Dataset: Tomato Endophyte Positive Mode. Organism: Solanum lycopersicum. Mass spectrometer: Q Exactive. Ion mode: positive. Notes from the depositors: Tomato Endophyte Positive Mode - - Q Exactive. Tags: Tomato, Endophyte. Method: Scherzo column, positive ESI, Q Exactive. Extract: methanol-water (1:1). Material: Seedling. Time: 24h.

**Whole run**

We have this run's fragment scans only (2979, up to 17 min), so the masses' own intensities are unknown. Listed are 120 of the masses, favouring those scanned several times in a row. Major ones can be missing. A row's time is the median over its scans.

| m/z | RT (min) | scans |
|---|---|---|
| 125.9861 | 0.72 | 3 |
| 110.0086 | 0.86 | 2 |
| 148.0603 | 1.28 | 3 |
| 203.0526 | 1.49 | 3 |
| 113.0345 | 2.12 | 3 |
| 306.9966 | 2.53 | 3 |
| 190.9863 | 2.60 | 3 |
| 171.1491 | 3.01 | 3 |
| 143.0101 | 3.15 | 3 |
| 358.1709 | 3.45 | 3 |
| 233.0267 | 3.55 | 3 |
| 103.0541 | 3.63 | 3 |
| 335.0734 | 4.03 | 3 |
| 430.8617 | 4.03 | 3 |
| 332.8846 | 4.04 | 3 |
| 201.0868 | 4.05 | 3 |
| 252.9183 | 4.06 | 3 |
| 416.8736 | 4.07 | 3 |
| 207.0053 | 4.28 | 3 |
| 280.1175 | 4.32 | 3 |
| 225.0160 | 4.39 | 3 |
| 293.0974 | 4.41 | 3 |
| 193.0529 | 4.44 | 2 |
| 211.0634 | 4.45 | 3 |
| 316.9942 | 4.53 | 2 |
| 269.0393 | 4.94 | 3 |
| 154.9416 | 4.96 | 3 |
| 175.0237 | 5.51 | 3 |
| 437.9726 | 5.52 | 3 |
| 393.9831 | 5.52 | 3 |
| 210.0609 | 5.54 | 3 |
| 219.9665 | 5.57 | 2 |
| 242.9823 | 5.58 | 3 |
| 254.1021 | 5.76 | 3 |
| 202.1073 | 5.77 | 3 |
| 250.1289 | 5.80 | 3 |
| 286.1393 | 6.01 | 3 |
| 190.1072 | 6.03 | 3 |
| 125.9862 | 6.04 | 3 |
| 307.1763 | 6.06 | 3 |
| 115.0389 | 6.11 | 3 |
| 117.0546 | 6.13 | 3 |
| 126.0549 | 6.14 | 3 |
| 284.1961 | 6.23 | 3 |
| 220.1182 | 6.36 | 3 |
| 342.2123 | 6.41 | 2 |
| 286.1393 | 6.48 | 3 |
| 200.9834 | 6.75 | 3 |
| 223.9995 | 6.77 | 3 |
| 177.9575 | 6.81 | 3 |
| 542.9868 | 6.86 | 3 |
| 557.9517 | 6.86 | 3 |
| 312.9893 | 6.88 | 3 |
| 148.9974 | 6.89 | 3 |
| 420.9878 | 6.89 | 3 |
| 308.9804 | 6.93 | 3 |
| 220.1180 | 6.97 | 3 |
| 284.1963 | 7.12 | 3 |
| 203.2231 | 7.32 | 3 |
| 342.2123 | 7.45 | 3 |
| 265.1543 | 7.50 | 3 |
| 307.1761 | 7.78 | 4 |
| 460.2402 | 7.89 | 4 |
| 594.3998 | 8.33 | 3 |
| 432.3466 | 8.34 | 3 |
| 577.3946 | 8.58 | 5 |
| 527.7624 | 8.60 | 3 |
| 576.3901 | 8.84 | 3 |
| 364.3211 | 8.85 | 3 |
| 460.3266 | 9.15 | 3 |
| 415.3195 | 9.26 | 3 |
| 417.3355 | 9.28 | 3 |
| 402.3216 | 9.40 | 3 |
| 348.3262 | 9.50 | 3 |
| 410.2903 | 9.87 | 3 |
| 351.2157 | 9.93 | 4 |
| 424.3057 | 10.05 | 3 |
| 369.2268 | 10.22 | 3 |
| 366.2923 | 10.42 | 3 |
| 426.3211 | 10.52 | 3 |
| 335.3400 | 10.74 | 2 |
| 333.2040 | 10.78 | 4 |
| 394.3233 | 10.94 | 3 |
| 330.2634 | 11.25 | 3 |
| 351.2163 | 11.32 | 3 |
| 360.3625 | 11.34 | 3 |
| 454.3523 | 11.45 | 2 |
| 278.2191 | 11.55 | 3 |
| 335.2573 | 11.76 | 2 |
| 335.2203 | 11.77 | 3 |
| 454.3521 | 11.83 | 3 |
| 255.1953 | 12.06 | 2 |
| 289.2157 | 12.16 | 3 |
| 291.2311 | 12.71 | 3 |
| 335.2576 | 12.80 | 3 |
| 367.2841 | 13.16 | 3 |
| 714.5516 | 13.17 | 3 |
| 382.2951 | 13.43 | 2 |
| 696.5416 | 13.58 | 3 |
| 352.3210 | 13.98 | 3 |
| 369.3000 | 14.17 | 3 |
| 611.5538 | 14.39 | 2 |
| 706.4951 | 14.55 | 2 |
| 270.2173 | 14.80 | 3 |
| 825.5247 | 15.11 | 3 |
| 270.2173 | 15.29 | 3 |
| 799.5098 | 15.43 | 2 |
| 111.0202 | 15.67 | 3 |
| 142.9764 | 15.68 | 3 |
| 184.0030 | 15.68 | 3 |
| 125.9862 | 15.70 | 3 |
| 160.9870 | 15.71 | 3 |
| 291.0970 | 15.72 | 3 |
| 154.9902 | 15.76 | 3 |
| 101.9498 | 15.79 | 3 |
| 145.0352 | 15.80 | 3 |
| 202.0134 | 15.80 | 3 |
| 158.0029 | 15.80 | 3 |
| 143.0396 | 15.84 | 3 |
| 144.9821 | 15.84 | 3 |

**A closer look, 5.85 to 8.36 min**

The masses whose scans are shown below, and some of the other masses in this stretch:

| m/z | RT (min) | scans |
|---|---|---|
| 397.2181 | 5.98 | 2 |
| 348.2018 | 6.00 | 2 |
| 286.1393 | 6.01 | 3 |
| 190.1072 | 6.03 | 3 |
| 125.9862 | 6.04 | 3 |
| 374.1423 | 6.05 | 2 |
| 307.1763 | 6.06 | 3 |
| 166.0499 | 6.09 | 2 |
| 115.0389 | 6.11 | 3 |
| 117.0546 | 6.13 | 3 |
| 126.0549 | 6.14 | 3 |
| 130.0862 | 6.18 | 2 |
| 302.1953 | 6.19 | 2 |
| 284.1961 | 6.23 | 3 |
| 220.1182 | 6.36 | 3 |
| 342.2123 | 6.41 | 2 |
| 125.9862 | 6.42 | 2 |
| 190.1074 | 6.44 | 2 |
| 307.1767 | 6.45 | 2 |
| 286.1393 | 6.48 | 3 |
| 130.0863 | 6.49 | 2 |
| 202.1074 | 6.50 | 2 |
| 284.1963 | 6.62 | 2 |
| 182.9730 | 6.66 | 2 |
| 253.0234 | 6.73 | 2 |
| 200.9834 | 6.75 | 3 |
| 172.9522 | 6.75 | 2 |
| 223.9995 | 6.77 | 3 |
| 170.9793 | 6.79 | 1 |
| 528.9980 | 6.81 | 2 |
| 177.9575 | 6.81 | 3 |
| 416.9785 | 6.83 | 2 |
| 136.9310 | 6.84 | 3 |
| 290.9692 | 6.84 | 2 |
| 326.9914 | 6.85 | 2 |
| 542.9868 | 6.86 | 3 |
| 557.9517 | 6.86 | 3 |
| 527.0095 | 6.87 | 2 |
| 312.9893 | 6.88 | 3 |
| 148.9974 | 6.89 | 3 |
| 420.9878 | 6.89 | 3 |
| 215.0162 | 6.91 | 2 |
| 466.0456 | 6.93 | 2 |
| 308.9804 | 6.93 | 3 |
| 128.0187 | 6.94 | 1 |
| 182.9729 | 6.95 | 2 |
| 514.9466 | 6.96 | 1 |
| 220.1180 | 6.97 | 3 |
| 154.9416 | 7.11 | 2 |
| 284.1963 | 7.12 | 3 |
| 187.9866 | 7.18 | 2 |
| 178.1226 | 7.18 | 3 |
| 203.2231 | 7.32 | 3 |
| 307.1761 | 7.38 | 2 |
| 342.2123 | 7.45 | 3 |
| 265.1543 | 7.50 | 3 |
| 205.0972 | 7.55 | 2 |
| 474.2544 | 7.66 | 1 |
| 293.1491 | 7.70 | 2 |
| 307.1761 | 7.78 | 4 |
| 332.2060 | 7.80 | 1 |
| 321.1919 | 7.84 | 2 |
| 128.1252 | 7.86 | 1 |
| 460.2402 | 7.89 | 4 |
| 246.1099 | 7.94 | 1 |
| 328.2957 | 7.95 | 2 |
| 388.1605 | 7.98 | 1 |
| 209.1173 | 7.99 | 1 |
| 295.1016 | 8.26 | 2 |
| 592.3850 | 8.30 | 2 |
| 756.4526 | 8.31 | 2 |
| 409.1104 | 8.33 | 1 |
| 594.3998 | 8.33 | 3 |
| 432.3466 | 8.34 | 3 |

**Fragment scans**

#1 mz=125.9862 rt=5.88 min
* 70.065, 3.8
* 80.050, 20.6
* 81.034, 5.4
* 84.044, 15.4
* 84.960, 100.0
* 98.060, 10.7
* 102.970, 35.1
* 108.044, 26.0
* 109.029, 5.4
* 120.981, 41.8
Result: Likely calcium adduct ion: CaC3H4NO2+. Confidence 0.65.

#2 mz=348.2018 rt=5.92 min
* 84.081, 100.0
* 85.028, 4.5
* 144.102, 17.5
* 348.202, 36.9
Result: Small ions: 144.102 C7H14NO2+, 84.081 C5H10N+. Possible markers: 84.081 (lysine or pipecolate immonium). Candidate ion formulas, none certain: C16H30NO7+, score 0.89. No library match.

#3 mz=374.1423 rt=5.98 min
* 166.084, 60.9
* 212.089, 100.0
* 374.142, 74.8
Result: Ion formula probably C14H25NNaO9+. This scan alone may not settle the call. Confidence 0.86.
Fragment ions: 166.084 C7H13NNaO2+; 212.089 C8H15NNaO4+; 374.142 precursor

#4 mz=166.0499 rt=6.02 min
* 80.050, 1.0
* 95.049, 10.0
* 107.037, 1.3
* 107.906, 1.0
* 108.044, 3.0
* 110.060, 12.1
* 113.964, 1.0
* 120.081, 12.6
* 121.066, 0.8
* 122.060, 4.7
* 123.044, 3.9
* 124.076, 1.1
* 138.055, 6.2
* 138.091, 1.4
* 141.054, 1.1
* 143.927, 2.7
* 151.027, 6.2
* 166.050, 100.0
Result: C8H8NO3+; most likely C8H7NO3 as [M+H]+. No structure assigned. Confidence 0.87.
Candidates for C8H7NO3 [M+H]+, with the chance of each: Coixol, COc1ccc2nc(O)oc2c1, p=45%; 5-methoxy-3H-1,3-benzoxazol-2-one, COc1ccc2oc(=O)[nH]c2c1, p=11%; something else, p=44%
Fragment ions: 80.050 C5H6N+ (C3H2O3 lost); 95.049 C6H7O+ (C2HNO2 lost); 107.037 C6H5NO+•; 108.044 C6H6NO+ (C2H2O2 lost); 110.060 C6H8NO+ (C2O2 lost); 122.060 C7H8NO+ (CO2 lost); 123.044 C7H7O2+ (HNCO lost); 138.055 C7H8NO2+ (CO lost); 151.027 C7H5NO3+•; 166.050 precursor

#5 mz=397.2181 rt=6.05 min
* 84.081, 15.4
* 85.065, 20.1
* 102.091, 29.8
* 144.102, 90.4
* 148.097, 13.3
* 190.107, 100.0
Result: Small ions: 148.097 C6H14NO3+, 144.102 C7H14NO2+, 102.091 C5H12NO+, 85.065 C5H9O+, 84.081 C5H10N+. Possible markers: 84.081 (lysine or pipecolate immonium). Candidate ion formulas, none certain: C16H33N2O9+, score 0.47. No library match.

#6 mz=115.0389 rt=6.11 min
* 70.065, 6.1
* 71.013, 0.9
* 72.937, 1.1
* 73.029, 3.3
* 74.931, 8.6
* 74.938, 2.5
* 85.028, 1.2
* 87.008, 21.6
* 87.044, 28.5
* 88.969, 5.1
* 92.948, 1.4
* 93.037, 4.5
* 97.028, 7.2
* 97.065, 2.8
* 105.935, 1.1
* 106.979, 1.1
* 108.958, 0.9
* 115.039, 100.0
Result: Precursor loses H2O to 97.028, CO to 87.044, C2H4 to 87.008, C2H2O to 73.029. Small ions: 97.028 C5H5O2+, 87.044 C4H7O2+, 87.008 C3H3O3+, 73.029 C3H5O2+. No formula scored well. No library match.

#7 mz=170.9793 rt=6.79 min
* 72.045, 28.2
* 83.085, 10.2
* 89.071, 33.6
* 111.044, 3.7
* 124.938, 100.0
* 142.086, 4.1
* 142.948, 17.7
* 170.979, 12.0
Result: Precursor loses C2H4 to 142.948, C2H6O to 124.938. No formula scored well. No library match.

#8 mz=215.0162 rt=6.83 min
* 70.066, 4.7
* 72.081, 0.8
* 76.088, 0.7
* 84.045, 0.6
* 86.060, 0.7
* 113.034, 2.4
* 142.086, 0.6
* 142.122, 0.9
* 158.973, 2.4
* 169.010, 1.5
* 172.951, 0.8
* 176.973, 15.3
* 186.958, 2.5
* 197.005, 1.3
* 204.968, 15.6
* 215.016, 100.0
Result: Reads as inorganic or metal-containing ion. Confidence 0.80.

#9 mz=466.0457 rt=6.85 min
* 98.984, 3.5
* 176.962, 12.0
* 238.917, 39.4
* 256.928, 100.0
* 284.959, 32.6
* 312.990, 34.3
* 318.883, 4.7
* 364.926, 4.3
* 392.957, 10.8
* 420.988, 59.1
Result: Reads as inorganic or metal-containing ion. Confidence 0.80.

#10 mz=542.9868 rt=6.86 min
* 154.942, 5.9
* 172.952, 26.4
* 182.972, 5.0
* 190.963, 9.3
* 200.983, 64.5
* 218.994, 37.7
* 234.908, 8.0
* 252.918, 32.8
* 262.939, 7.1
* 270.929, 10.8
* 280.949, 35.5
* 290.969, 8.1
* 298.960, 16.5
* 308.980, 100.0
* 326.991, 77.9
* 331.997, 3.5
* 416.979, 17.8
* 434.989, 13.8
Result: Reads as inorganic or metal-containing ion. Confidence 0.80.

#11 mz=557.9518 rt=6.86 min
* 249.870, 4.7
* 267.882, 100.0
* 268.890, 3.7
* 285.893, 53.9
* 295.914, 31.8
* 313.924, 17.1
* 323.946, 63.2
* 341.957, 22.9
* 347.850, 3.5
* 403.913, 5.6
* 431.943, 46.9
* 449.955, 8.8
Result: Reads as inorganic or metal-containing ion. Confidence 0.80.

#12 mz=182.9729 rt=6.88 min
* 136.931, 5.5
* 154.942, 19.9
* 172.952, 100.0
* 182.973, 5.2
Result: Reads as inorganic or metal-containing ion. Confidence 0.80.

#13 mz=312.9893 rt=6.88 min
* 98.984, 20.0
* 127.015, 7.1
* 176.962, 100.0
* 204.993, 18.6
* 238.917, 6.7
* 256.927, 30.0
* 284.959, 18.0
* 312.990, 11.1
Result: Reads as inorganic or metal-containing ion. Confidence 0.80.

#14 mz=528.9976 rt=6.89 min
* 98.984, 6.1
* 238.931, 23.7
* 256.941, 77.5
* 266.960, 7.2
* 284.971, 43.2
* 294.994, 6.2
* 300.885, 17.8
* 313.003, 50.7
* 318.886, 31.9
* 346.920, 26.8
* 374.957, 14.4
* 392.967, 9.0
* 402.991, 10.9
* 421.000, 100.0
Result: Reads as inorganic or metal-containing ion. Confidence 0.80.

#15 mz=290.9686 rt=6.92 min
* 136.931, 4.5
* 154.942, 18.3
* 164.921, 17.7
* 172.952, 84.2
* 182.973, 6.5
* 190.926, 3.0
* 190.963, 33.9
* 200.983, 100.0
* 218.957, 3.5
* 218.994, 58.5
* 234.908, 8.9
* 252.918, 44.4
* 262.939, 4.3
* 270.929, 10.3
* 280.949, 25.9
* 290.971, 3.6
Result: Reads as inorganic or metal-containing ion. Confidence 0.80.

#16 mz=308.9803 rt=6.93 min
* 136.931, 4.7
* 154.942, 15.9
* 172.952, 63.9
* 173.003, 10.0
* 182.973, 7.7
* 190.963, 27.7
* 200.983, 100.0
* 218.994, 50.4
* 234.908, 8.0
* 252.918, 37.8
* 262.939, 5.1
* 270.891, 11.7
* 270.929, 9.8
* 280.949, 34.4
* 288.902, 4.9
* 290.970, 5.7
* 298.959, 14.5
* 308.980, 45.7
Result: Reads as inorganic or metal-containing ion. Confidence 0.80.

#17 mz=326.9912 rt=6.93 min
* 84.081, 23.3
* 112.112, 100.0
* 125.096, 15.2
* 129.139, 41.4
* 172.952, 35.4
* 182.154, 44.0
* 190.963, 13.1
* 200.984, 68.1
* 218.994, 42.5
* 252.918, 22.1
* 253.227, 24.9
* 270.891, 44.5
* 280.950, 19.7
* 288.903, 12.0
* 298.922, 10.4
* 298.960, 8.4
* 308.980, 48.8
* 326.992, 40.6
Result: Reads as inorganic or metal-containing ion. Confidence 0.80.

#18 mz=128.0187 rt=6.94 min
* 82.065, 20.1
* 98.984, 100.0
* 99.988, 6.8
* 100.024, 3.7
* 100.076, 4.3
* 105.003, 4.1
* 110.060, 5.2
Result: [M+H]+ of C2H7O4P; best candidate, uncertain: Ethyl dihydrogen phosphate, CCOP(=O)(O)O. Confidence 0.69. Likely class: Organic phosphoric acids and derivatives. The selected precursor is its M+1 isotope peak.

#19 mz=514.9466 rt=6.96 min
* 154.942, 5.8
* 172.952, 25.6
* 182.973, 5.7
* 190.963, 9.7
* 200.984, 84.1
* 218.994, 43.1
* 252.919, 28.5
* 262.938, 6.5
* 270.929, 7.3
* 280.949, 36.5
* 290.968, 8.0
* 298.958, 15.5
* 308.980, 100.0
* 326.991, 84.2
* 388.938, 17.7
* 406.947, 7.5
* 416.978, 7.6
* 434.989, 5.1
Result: Reads as inorganic or metal-containing ion. Confidence 0.80.

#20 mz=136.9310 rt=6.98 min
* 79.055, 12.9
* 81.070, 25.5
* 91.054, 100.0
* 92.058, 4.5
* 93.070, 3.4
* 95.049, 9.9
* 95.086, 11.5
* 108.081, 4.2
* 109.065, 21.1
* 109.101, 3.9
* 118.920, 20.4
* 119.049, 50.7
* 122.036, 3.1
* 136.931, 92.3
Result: Precursor loses H2O to 118.920. No formula scored well. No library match.

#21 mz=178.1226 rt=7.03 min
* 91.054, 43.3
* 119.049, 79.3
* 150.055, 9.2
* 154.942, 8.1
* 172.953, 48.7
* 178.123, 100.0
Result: Ion formula probably C11H16NO+. Confidence 0.89.
Candidates for C11H16NO [M]+, with the chance of each: trimethyl(phenacyl)azanium, C[N+](C)(C)CC(=O)c1ccccc1, p=10%; (2-formylphenyl)methyl-trimethylazanium, C[N+](C)(C)Cc1ccccc1C=O, p=8%; [(E)-2-(4-hydroxyphenyl)ethenyl]-trimethylazanium, C[N+](C)(C)C=Cc1ccc(O)cc1, p=8%; trimethyl-(4-methylbenzoyl)azanium, Cc1ccc(C(=O)[N+](C)(C)C)cc1, p=4%; something else, p=70%
Fragment ions: 91.054 C7H7+ (C4H9NO lost); 119.049 C8H7O+ (C3H9N lost); 178.123 precursor

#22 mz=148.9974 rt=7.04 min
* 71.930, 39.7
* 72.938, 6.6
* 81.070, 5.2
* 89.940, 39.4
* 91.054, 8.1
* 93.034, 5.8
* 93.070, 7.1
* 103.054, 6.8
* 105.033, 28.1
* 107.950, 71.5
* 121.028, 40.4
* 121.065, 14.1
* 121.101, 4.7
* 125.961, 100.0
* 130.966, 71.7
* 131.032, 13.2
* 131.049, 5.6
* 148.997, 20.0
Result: Reads as inorganic or metal-containing ion. Confidence 0.80.

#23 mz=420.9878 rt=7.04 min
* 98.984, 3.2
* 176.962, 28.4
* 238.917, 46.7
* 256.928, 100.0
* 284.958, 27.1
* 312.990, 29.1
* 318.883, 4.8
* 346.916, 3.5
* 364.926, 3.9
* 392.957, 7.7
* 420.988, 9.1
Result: Reads as inorganic or metal-containing ion. Confidence 0.80.

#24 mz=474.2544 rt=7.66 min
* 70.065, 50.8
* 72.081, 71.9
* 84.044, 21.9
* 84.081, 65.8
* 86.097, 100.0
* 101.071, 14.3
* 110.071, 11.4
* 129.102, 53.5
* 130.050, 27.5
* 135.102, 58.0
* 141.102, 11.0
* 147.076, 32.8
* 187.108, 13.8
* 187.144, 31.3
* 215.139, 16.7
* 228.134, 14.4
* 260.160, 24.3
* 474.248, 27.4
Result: C20H36N5O8+; most likely C20H35N5O8 as [M+H]+. No structure assigned. Confidence 0.73.
Fragment ions: 70.065 C4H8N+; 72.081 C4H10N+; 84.044 C4H6NO+; 84.081 C5H10N+; 86.097 C5H12N+; 101.071 C4H9N2O+; 110.071 C5H8N3+; 129.102 C6H13N2O+; 130.050 C5H8NO3+; 135.102 C6H15O3+; 141.102 C7H13N2O+; 147.076 C5H11N2O3+; 187.108 C8H15N2O3+; 187.144 C9H19N2O2+; 215.139 C10H19N2O3+; 228.134 C10H18N3O3+; 260.160 C11H22N3O4+

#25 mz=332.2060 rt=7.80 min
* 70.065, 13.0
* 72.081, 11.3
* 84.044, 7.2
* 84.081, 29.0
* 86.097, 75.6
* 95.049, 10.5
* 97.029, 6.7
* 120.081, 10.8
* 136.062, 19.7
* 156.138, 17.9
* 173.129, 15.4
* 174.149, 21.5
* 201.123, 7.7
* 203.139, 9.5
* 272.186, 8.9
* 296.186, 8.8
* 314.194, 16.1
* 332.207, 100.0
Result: The ion is C16H30NO6+. This scan alone may not settle the call. Confidence 0.94.
Fragment ions: 70.065 C4H8N+; 72.081 C4H10N+; 84.044 C4H6NO+; 84.081 C5H10N+; 86.097 C5H12N+; 95.049 C6H7O+; 97.029 C5H5O2+; 120.081 C8H10N+; 156.138 C9H18NO+; 174.149 C9H20NO2+; 272.186 C14H26NO4+ (C2H4O2 lost); 296.186 C16H26NO4+ (2 H2O lost); 332.207 precursor

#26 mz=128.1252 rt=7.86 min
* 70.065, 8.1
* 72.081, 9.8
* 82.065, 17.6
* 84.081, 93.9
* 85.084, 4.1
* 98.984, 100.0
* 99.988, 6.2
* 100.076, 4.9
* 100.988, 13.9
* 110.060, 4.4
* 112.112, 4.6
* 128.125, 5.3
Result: No formula scored well. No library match.

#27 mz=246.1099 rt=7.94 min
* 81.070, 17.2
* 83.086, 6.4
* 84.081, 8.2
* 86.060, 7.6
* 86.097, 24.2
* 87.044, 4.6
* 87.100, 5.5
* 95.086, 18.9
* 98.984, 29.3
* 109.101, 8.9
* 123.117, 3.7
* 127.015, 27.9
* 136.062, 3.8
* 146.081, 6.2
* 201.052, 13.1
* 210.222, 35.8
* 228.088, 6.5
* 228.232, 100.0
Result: Precursor loses C2H7N to 201.052. Small ions: 146.081 C6H12NO3+, 109.101 C8H13+, 95.086 C7H11+, 86.097 C5H12N+, 86.060 C4H8NO+, 84.081 C5H10N+, 83.086 C6H11+, 81.070 C6H9+. Possible markers: 86.097 (leucine or isoleucine immonium). No formula scored well. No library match.

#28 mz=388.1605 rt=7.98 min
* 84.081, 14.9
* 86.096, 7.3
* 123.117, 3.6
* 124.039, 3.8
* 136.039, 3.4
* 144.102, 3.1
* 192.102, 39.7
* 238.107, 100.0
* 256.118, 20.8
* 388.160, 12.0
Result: Precursor loses C5H8O4 to 256.118. Candidate ion formulas, none certain: C17H26NO9+, score 0.85. If C17H26NO9+: assigned ions: 256.118 C12H18NO5+, 238.107 C12H16NO4+, 192.102 C11H14NO2+. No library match.

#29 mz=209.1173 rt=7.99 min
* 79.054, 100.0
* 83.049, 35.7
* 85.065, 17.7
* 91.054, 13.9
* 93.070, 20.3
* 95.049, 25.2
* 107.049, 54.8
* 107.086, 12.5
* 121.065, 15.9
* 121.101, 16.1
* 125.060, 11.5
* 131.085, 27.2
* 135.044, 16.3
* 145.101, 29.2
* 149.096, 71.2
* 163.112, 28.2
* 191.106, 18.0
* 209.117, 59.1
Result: Tentatively 12-hydroxyjasmonic acid, O=C(O)CC1CCC(=O)C1CC=CCCO or a related isomer (C12H18O4, [M+H-H2O]+). Confidence 0.62.
Candidates for C12H18O4 [M+H-H2O]+, with the chance of each: 12-hydroxyjasmonic acid, O=C(O)CC1CCC(=O)C1CC=CCCO, p=22%; 4'-hydroxyjasmonic acid, CC(O)C=CCC1C(=O)CCC1CC(=O)O, p=6%; something else, p=72%
Fragment ions: 79.054 C6H7+; 83.049 C5H7O+; 85.065 C5H9O+; 91.054 C7H7+; 93.070 C7H9+; 95.049 C6H7O+; 107.049 C7H7O+; 107.086 C8H11+; 121.065 C8H9O+ (C4H8O2 lost); 121.101 C9H13+ (C3H4O3 lost); 125.060 C7H9O2+ (C5H8O lost); 131.085 C10H11+ (C2H6O3 lost); 135.044 C8H7O2+ (C4H10O lost); 145.101 C11H13+ (CH2O2 + H2O lost); 149.096 C10H13O+ (C2H4O2 lost); 163.112 C11H15O+ (CH2O2 lost); 191.106 C12H15O2+ (H2O lost); 209.117 precursor

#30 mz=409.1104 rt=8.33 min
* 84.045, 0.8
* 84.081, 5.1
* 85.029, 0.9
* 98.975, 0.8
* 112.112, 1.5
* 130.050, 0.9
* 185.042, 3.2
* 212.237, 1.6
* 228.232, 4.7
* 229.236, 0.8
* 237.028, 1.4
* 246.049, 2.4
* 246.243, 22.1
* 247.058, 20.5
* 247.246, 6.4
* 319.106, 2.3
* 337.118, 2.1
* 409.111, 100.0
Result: Precursor loses C6H10O5 to 247.058. Small ions: 112.112 C7H14N+, 84.081 C5H10N+. Possible markers: 84.081 (lysine or pipecolate immonium). No formula scored well. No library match.

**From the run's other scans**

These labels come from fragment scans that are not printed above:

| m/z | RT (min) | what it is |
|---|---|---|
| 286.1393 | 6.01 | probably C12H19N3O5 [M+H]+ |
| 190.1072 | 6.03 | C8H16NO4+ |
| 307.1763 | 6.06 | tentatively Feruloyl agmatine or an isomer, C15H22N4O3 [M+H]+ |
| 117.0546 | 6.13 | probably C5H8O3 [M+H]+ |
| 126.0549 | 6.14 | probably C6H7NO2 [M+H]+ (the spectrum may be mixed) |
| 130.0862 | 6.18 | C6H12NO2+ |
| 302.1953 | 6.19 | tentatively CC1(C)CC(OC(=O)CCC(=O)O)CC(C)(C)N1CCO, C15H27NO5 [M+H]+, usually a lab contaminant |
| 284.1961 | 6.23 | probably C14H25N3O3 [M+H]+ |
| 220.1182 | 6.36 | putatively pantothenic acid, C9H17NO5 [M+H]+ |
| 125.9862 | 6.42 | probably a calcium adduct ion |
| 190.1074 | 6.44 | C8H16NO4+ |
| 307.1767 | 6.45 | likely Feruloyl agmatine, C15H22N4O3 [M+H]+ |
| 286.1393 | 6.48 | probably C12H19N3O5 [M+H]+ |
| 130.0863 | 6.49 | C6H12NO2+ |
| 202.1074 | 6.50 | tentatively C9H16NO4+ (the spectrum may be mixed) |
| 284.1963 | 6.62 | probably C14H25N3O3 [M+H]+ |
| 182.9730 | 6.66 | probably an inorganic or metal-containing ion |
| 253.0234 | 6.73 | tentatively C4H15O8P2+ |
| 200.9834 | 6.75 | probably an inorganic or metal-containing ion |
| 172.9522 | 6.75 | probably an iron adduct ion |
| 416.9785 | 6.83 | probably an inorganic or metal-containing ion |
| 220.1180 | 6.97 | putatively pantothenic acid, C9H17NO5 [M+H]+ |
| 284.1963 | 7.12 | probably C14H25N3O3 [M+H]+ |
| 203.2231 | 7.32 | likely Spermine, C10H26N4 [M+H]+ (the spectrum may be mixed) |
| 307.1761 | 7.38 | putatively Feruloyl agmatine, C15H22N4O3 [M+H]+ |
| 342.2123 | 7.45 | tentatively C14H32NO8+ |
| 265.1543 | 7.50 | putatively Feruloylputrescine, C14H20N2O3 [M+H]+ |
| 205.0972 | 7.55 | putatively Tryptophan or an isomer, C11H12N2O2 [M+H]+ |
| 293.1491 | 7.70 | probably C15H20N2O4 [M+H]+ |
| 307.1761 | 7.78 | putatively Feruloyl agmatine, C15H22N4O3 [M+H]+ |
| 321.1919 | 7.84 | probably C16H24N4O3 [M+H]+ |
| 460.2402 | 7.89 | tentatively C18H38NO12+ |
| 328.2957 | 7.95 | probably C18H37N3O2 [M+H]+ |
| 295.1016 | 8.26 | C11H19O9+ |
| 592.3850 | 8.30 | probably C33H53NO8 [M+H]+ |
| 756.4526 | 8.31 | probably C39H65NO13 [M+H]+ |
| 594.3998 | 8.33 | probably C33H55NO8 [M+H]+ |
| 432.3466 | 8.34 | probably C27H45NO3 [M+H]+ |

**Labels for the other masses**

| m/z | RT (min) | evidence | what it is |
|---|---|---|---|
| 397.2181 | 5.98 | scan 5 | not assigned |
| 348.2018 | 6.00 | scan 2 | not assigned |
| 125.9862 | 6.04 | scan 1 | probably a calcium adduct ion |
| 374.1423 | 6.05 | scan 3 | tentatively C14H25NNaO9+ |
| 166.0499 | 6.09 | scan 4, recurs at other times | probably C8H7NO3 [M+H]+ (perhaps background, or a peak's tail) |
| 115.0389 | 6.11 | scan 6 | not assigned |
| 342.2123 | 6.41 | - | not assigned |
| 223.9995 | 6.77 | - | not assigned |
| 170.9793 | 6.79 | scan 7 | not assigned |
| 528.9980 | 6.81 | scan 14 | probably an inorganic or metal-containing ion |
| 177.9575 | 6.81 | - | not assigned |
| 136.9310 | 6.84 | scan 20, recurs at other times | not assigned (perhaps background, or a peak's tail) |
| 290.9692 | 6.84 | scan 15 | probably an inorganic or metal-containing ion |
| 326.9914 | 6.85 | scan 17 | probably an inorganic or metal-containing ion |
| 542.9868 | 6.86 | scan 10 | probably an inorganic or metal-containing ion |
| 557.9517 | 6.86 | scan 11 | probably an inorganic or metal-containing ion |
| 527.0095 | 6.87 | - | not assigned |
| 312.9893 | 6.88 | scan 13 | probably an inorganic or metal-containing ion |
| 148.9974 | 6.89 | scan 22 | probably an inorganic or metal-containing ion |
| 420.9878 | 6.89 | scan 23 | probably an inorganic or metal-containing ion |
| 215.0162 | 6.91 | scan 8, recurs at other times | probably an inorganic or metal-containing ion (perhaps background, or a peak's tail) |
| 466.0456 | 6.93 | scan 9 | probably an inorganic or metal-containing ion |
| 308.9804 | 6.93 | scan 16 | probably an inorganic or metal-containing ion |
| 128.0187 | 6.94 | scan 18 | perhaps an isotope peak of C2H8O4P+ |
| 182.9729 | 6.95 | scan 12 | probably an inorganic or metal-containing ion |
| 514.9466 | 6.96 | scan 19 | probably an inorganic or metal-containing ion |
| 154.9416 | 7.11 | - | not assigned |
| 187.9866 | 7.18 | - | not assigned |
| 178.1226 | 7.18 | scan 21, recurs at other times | tentatively C11H16NO+ (perhaps background, or a peak's tail) |
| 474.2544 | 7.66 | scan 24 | probably C20H35N5O8 [M+H]+ |
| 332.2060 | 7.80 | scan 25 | probably C16H30NO6+ |
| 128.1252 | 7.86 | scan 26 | not assigned |
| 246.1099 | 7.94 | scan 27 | not assigned |
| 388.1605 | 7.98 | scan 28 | not assigned |
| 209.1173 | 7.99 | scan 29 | tentatively 12-hydroxyjasmonic acid or an isomer, C12H18O4 [M+H-H2O]+ |
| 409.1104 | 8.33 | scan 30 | not assigned |